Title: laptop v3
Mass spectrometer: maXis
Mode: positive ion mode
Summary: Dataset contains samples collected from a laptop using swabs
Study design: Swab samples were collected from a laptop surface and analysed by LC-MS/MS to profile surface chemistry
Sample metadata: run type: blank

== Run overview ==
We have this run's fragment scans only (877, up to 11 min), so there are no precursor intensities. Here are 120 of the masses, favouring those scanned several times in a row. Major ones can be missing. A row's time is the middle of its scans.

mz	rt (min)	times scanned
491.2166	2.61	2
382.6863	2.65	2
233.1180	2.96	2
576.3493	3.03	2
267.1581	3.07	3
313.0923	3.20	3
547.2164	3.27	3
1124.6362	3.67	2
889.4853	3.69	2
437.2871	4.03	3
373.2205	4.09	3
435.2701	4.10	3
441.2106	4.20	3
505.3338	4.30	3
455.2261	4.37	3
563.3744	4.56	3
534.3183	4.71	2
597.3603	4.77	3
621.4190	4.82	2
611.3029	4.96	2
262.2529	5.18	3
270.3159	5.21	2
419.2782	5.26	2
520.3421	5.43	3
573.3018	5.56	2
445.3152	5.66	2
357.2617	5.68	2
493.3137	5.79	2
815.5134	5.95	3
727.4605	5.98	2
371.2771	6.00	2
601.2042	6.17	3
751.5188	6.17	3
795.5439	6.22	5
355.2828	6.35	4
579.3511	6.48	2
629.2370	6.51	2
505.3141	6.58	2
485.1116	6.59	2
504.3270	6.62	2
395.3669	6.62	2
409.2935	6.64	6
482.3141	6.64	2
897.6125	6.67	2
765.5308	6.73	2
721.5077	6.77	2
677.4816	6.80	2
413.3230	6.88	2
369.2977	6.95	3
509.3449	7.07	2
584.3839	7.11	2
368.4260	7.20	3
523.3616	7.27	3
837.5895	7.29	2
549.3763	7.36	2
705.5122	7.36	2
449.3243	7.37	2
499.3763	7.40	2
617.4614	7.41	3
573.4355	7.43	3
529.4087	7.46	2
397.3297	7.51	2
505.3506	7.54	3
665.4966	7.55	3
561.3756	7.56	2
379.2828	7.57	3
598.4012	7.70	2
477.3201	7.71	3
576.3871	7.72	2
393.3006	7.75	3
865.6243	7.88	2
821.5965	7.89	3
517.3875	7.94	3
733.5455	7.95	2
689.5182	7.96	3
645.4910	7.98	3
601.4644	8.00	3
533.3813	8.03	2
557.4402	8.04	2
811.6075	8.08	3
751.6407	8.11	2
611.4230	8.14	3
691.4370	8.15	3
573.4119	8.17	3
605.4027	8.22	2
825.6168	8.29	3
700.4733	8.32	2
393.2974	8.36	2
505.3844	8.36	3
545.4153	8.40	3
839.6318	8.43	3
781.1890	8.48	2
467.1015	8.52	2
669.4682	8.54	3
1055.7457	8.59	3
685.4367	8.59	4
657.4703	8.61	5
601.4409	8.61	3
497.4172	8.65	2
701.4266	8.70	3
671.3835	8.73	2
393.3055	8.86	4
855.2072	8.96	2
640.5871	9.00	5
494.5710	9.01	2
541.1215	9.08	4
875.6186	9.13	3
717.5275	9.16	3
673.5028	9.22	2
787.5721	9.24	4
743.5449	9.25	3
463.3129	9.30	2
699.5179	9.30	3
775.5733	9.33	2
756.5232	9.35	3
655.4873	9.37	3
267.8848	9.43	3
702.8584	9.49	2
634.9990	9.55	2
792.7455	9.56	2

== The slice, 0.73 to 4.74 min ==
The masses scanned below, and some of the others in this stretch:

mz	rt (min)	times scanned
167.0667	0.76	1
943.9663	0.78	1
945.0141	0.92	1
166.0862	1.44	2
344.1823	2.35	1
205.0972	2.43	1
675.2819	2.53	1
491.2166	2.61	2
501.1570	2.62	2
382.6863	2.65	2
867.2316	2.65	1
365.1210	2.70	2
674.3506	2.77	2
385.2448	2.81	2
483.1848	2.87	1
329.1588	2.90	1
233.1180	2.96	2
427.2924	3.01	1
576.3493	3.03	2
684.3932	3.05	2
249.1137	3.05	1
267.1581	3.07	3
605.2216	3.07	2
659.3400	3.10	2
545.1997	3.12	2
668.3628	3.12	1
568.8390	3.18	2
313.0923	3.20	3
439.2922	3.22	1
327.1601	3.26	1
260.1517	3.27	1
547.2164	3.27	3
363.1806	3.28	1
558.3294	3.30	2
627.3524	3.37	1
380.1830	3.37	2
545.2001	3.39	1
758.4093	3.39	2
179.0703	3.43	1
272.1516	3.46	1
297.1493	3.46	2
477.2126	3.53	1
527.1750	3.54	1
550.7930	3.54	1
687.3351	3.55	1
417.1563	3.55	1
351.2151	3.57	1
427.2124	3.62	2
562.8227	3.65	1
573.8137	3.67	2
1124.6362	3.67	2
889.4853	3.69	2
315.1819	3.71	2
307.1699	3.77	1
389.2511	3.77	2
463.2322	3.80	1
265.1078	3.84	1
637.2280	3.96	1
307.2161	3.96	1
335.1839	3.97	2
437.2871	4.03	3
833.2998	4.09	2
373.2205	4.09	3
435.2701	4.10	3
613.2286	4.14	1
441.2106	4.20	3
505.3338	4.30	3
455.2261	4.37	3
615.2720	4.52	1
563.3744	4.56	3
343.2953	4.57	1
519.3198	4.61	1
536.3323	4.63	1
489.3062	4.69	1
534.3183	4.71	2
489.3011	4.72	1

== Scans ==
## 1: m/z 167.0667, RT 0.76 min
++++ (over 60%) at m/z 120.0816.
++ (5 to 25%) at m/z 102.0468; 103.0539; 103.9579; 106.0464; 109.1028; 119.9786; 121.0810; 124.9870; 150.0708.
No confident formula. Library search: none.

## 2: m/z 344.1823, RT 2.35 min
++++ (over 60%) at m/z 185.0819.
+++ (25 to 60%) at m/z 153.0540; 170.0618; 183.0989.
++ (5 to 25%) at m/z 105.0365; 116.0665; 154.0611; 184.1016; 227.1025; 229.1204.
Ion formula probably C15H26N3O6+. This spectrum alone may not be enough to confirm it.

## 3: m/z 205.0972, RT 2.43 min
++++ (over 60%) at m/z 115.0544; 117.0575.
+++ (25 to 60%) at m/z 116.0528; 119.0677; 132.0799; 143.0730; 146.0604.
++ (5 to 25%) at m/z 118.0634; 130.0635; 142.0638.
Tentative formulas, best first: C11H13N2O2+, score 0.65. If right, neutral C11H12N2O2, [M+H]+. If C11H13N2O2+: peaks explained: 146.0604 C9H8NO+, 132.0799 C9H10N+, 115.0544 C9H7+. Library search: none.

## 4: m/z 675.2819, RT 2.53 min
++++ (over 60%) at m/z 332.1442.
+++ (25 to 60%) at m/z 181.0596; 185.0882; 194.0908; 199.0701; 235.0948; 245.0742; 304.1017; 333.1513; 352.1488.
No confident formula. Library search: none.

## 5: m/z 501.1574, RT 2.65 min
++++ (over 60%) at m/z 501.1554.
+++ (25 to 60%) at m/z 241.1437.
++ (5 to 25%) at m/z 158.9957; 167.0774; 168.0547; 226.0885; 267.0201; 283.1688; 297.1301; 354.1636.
Ion formula probably C20H30NaO13+. This scan alone may not settle the call.

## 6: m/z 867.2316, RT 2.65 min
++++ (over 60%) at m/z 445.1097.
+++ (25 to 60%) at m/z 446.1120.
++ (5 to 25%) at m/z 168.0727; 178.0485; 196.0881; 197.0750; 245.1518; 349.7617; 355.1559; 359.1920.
Ion formula probably C40H44NaO20+. This ion alone may not settle the call. Estimated probability 0.81.
Annotated peaks: 359.1920: C14H31O10+; 355.1559: C21H23O5+; 245.1518: C14H22NaO2+; 196.0881: C14H12O+•

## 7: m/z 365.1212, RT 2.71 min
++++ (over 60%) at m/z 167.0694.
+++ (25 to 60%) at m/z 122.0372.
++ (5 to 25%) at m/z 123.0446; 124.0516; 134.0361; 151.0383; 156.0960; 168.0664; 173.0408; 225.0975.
Fragments with one fitting formula: 168.0664 C8H10NO3+, 123.0446 C7H7O2+. No confident formula. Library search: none.

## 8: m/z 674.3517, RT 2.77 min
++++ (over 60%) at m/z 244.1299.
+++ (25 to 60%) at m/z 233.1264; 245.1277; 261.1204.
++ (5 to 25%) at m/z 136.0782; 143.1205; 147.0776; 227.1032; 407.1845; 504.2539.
Ion formula probably C32H48N7O9+. Estimated probability 0.58.
Structure candidates for C32H47N7O9 [M+H]+, most likely first: CC(N)C(=O)NC(C(=O)N1CCCC1C(=O)NC(Cc1ccc(O)cc1)C(=O)N1CCCC1C(=O)NC(CCC(N)=O)C(=O)O)C(C)C (0.20); none of these (0.80)
Annotated peaks: 245.1277: C14H17N2O2+

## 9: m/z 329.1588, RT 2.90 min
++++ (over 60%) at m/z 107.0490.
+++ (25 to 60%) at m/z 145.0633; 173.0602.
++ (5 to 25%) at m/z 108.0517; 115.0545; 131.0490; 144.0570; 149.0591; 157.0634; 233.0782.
Likely formula C16H24O7 ([M+H]+, ion C16H25O7+). Estimated probability 0.98.
Annotated peaks: 173.0602: C11H9O2+; 149.0591: C9H9O2+; 144.0570: C10H8O+•; 131.0490: C9H7O+; 115.0545: C9H7+; 107.0490: C7H7O+

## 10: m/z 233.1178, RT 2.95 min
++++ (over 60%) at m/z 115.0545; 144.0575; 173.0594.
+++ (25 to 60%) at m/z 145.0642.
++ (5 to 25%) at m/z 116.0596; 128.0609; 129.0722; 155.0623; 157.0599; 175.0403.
Ion formula C14H17O3+; adduct and structure open. Estimated probability 0.98.
Annotated peaks: 173.0594: C11H9O2+; 145.0642: C10H9O+; 144.0575: C10H8O+•; 115.0545: C9H7+

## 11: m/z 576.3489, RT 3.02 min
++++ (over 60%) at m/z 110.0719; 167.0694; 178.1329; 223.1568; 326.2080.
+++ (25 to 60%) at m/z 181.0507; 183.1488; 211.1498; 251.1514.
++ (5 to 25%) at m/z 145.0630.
Ion formula probably C28H46N7O6+. Estimated probability 0.58.
Structure candidates for C28H45N7O6 [M+H]+, most likely first: CC(C)CC(NC(=O)C1CCCN1C(=O)C(CC(C)C)NC(=O)C(N)Cc1cnc[nH]1)C(=O)N1CCCC1C(=O)O (0.31); none of these (0.69)
Annotated peaks: 223.1568: C13H21NO2+•; 183.1488: C10H19N2O+; 178.1329: C10H16N3+; 167.0694: C9H11O3+; 145.0630: C8H7N3+•; 110.0719: C5H8N3+

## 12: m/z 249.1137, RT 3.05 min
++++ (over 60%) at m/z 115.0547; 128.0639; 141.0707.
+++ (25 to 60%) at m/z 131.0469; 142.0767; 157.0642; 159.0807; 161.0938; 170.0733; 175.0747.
Ion formula C14H17O4+; adduct and structure open. Estimated probability 1.00.
Annotated peaks: 175.0747: C11H11O2+; 170.0733: C12H10O+•; 159.0807: C11H11O+; 157.0642: C11H9O+; 141.0707: C11H9+; 115.0547: C9H7+

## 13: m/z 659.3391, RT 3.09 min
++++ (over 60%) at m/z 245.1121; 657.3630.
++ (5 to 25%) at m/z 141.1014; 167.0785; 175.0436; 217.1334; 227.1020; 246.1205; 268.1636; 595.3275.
Ion formula probably C32H47N6O9+. Estimated probability 0.58.
Structure candidates for C32H46N6O9 [M+H]+, most likely first: CC(NC(=O)C(N)C(C)C)C(=O)N1CCCC1C(=O)NC(Cc1ccccc1)C(=O)N1CCCC1C(=O)NC(CCC(=O)O)C(=O)O (0.31); none of these (0.69)
Annotated peaks: 246.1205: C8H16N5O4+; 245.1121: C10H17N2O5+; 227.1020: C10H15N2O4+; 217.1334: C13H17N2O+; 141.1014: C7H13N2O+

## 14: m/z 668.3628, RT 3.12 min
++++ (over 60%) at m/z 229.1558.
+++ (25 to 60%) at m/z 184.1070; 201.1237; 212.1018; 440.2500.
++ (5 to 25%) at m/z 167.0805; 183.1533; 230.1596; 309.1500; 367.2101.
Likely formula C30H49N7O10 ([M+H]+, ion C30H50N7O10+). This scan alone may not settle the call. Estimated probability 0.84.
Annotated peaks: 229.1558: C11H21N2O3+; 201.1237: C9H17N2O3+; 184.1070: C8H14N3O2+; 167.0805: C8H11N2O2+

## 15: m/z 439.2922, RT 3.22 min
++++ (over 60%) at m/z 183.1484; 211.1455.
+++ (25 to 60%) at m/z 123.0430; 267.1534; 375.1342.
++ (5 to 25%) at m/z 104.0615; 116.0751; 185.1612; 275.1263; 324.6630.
Ion formula probably C22H39N4O5+. Much of the strong signal is not assigned to this ion.

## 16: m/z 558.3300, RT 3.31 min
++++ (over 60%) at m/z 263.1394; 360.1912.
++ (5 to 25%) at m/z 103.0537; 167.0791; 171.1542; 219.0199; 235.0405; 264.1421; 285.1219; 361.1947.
Ion formula probably C29H44N5O6+. Estimated probability 0.71.
Annotated peaks: 360.1912: C19H26N3O4+; 263.1394: C14H19N2O3+; 103.0537: C8H7+

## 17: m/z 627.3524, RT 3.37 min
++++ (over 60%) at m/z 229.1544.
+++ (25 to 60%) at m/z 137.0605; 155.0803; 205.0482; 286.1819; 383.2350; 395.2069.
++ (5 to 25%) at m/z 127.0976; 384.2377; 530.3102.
Ion formula probably C32H47N6O7+. Estimated probability 0.58.
Structure candidates for C32H46N6O7 [M+H]+, most likely first: Isoleucine, L-prolyl-phenylalanyl-prolylglycyl-prolyl-, CCC(C)C(NC(=O)C1CCCN1C(=O)CNC(=O)C1CCCN1C(=O)C(Cc1ccccc1)NC(=O)C1CCCN1)C(=O)O (0.21); none of these (0.79)
Annotated peaks: 286.1819: C18H24NO2+; 229.1544: C11H21N2O3+; 155.0803: C5H9N5O+•; 137.0605: C8H9O2+; 127.0976: C5H11N4+

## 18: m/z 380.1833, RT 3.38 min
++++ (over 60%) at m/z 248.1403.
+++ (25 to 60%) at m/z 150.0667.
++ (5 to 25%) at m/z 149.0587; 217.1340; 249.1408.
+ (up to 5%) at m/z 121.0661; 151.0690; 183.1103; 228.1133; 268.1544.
Tentatively CCCCCC(=O)Cc1cnc2ccn(C3OC(CO)C(O)C3O)c(=O)n12 (C18H25N3O6, [M+H]+). Estimated probability 0.57.
Structure candidates for C18H25N3O6 [M+H]+, most likely first: CCCCCC(=O)Cc1cnc2ccn(C3OC(CO)C(O)C3O)c(=O)n12 (0.57); none of these (0.43)
Annotated peaks: 248.1403: C13H18N3O2+; 217.1340: C13H17N2O+; 150.0667: C7H8N3O+; 149.0587: C9H9O2+

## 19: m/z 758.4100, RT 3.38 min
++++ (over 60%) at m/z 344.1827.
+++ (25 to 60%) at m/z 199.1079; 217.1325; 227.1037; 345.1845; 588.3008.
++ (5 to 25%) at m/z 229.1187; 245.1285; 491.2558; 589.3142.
Likely formula C37H55N7O10 ([M+H]+, ion C37H56N7O10+). Estimated probability 0.85.
Structure candidates for C37H55N7O10 [M+H]+, most likely first: CC(NC(=O)C(N)C(C)C)C(=O)N1CCCC1C(=O)NC(Cc1ccccc1)C(=O)N1CCCC1C(=O)NC(CCC(=O)O)C(=O)NC(C(=O)O)C(C)C (in silico) (0.22); none of these (0.78)
Annotated peaks: 245.1285: C14H17N2O2+; 217.1325: C13H17N2O+; 199.1079: C9H15N2O3+

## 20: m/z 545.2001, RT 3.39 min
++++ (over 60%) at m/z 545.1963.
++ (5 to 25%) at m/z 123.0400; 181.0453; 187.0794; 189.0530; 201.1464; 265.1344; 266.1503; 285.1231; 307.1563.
Ion formula probably C26H34NaO11+. This scan alone may not settle the call.

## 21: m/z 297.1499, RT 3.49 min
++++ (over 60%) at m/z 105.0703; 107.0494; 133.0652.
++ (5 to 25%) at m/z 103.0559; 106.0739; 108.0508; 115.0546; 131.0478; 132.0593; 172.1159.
Likely formula C19H20O3 ([M+H]+, ion C19H21O3+). Estimated probability 0.84.
Annotated peaks: 133.0652: C9H9O+; 115.0546: C9H7+; 107.0494: C7H7O+; 105.0703: C8H9+

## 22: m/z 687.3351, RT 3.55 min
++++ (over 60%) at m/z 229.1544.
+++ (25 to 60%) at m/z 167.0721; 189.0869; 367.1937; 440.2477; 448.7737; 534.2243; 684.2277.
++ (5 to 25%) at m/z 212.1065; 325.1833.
No confident formula. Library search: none.

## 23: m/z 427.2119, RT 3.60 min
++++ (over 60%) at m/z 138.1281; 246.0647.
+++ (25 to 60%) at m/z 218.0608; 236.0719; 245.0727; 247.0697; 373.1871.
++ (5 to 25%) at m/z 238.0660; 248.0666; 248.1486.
Fragments with one fitting formula: 138.1281 C9H16N+. No confident formula. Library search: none.

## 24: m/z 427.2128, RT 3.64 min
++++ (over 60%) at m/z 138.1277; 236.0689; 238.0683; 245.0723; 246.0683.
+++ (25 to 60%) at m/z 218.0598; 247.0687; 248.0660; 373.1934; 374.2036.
Fragments with one fitting formula: 138.1277 C9H16N+. No confident formula. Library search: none.

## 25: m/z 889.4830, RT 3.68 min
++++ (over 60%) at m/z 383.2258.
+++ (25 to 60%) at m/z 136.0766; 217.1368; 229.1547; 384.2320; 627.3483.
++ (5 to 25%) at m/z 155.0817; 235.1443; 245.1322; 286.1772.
Tentatively CCC(C)C(NC(=O)C1CCCN1C(=O)CNC(=O)C1CCCN1C(=O)C(Cc1ccccc1)NC(=O)C1CCCN1C(=O)C(Cc1ccc(O)cc1)NC(=O)C(N)C(C)C)C(=O)O or a related isomer (C46H64N8O10, [M+H]+). Estimated probability 0.50.
Structure candidates for C46H64N8O10 [M+H]+, most likely first: CCC(C)C(NC(=O)C1CCCN1C(=O)CNC(=O)C1CCCN1C(=O)C(Cc1ccccc1)NC(=O)C1CCCN1C(=O)C(Cc1ccc(O)cc1)NC(=O)C(N)C(C)C)C(=O)O (0.38); none of these (0.62)
Annotated peaks: 235.1443: C13H19N2O2+; 229.1547: C11H21N2O3+; 155.0817: C7H11N2O2+; 136.0766: C8H10NO+

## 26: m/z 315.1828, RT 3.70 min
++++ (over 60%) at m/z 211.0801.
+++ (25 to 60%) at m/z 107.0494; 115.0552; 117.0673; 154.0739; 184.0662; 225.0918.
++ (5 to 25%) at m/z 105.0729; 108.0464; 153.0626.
Fragments with one fitting formula: 107.0494 C7H7O+. No confident formula. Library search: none.

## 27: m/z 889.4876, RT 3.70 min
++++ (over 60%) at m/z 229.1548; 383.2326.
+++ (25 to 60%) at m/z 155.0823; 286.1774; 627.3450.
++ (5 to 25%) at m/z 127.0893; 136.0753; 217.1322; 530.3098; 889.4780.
Tentatively CCC(C)C(NC(=O)C1CCCN1C(=O)CNC(=O)C1CCCN1C(=O)C(Cc1ccccc1)NC(=O)C1CCCN1C(=O)C(Cc1ccc(O)cc1)NC(=O)C(N)C(C)C)C(=O)O or a related isomer (C46H64N8O10, [M+H]+). Estimated probability 0.50. Class: Carboxylic acids and derivatives. This scan alone may not settle the call.
Structure candidates for C46H64N8O10 [M+H]+, most likely first: CCC(C)C(NC(=O)C1CCCN1C(=O)CNC(=O)C1CCCN1C(=O)C(Cc1ccccc1)NC(=O)C1CCCN1C(=O)C(Cc1ccc(O)cc1)NC(=O)C(N)C(C)C)C(=O)O (0.34); none of these (0.66)
Annotated peaks: 889.4780: C46H65N8O10+ (precursor); 229.1548: C11H21N2O3+; 155.0823: C7H11N2O2+; 136.0753: C8H10NO+

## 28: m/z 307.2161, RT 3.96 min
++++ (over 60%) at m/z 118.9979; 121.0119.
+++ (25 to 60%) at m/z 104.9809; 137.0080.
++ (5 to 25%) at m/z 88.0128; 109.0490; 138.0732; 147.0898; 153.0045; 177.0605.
No confident formula. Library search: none.

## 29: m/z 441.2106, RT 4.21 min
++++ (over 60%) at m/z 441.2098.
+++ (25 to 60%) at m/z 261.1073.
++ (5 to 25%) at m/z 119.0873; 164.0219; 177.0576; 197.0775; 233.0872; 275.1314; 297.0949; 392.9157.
Ion formula probably C20H34NaO9+. This ion alone may not settle the call.

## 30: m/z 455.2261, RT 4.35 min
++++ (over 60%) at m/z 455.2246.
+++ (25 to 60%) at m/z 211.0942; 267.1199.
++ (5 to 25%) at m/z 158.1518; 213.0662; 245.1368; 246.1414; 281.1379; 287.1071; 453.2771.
Ion formula probably C21H36NaO9+. This scan alone may not settle the call.

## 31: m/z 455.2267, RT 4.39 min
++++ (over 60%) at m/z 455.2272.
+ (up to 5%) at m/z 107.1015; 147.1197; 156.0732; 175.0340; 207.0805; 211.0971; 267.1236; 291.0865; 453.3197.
Ion formula probably C21H36NaO9+. This scan alone may not settle the call.

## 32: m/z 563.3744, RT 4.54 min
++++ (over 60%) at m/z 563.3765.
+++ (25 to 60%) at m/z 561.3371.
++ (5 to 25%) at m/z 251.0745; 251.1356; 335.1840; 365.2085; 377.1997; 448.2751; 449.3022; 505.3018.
No confident formula. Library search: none.

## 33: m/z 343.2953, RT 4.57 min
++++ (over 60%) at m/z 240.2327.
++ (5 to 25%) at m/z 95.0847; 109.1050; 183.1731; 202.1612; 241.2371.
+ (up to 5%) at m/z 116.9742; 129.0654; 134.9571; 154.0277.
Ion formula C19H39N2O3+; adduct and structure open. Estimated probability 1.00.
Annotated peaks: 240.2327: C15H30NO+; 183.1731: C12H23O+; 129.0654: C5H9N2O2+; 95.0847: C7H11+

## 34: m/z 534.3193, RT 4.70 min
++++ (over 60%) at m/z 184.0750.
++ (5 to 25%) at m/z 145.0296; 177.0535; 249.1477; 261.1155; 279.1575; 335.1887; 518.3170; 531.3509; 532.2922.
Ion formula probably C26H49NO8P+.

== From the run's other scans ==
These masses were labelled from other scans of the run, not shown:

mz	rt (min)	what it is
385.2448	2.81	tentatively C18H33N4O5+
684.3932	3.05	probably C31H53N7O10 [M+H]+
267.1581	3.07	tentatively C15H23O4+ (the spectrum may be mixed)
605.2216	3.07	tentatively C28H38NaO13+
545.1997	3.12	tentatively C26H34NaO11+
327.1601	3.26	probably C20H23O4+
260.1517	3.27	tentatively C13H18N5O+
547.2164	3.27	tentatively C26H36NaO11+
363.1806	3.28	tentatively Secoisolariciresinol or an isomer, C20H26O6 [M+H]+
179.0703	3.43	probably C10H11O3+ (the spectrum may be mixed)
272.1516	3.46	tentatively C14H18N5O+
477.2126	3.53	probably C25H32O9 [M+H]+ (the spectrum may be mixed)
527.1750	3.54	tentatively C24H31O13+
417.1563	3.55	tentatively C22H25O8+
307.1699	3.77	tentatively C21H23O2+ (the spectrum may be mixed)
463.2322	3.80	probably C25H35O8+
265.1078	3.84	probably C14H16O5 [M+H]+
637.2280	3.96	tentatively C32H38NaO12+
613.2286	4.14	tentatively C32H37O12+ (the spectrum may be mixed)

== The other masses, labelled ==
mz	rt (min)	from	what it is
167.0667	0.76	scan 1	no label
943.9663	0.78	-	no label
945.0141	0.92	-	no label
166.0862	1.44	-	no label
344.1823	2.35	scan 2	tentatively C15H26N3O6+
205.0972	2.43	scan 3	no label
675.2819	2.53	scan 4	no label
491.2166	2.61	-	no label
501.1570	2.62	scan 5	tentatively C20H30NaO13+
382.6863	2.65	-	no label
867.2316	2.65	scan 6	tentatively C40H44NaO20+
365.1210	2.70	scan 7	no label
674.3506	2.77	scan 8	tentatively C32H48N7O9+
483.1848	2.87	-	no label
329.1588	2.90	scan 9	probably C16H24O7 [M+H]+
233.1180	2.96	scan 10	C14H17O3+
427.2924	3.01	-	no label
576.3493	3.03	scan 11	tentatively C28H46N7O6+
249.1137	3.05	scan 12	C14H17O4+
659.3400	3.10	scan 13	tentatively C32H47N6O9+
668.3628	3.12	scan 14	probably C30H49N7O10 [M+H]+
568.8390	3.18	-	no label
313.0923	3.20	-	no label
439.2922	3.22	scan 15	tentatively C22H39N4O5+ (the spectrum may be mixed)
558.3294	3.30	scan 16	tentatively C29H44N5O6+
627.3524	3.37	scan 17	tentatively C32H47N6O7+
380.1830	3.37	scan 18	tentatively CCCCCC(=O)Cc1cnc2ccn(C3OC(CO)C(O)C3O)c(=O)n12, C18H25N3O6 [M+H]+
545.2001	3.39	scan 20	tentatively C26H34NaO11+
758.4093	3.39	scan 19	probably C37H55N7O10 [M+H]+
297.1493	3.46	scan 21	probably C19H20O3 [M+H]+
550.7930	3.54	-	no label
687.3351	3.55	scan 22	no label
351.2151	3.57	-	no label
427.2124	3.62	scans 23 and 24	no label
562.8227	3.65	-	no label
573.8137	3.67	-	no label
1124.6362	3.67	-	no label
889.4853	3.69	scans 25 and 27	tentatively CCC(C)C(NC(=O)C1CCCN1C(=O)CNC(=O)C1CCCN1C(=O)C(Cc1ccccc1)NC(=O)C1CCCN1C(=O)C(Cc1ccc(O)cc1)NC(=O)C(N)C(C)C)C(=O)O or an isomer, C46H64N8O10 [M+H]+
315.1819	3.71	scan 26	no label
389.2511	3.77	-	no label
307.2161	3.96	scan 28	no label
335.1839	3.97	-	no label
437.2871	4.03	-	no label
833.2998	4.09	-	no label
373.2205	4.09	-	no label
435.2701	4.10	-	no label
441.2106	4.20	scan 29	tentatively C20H34NaO9+
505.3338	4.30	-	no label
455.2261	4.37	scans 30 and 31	tentatively C21H36NaO9+
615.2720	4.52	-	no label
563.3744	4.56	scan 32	no label
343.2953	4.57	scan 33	C19H39N2O3+
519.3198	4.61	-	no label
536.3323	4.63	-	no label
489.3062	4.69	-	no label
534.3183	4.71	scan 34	tentatively C26H49NO8P+
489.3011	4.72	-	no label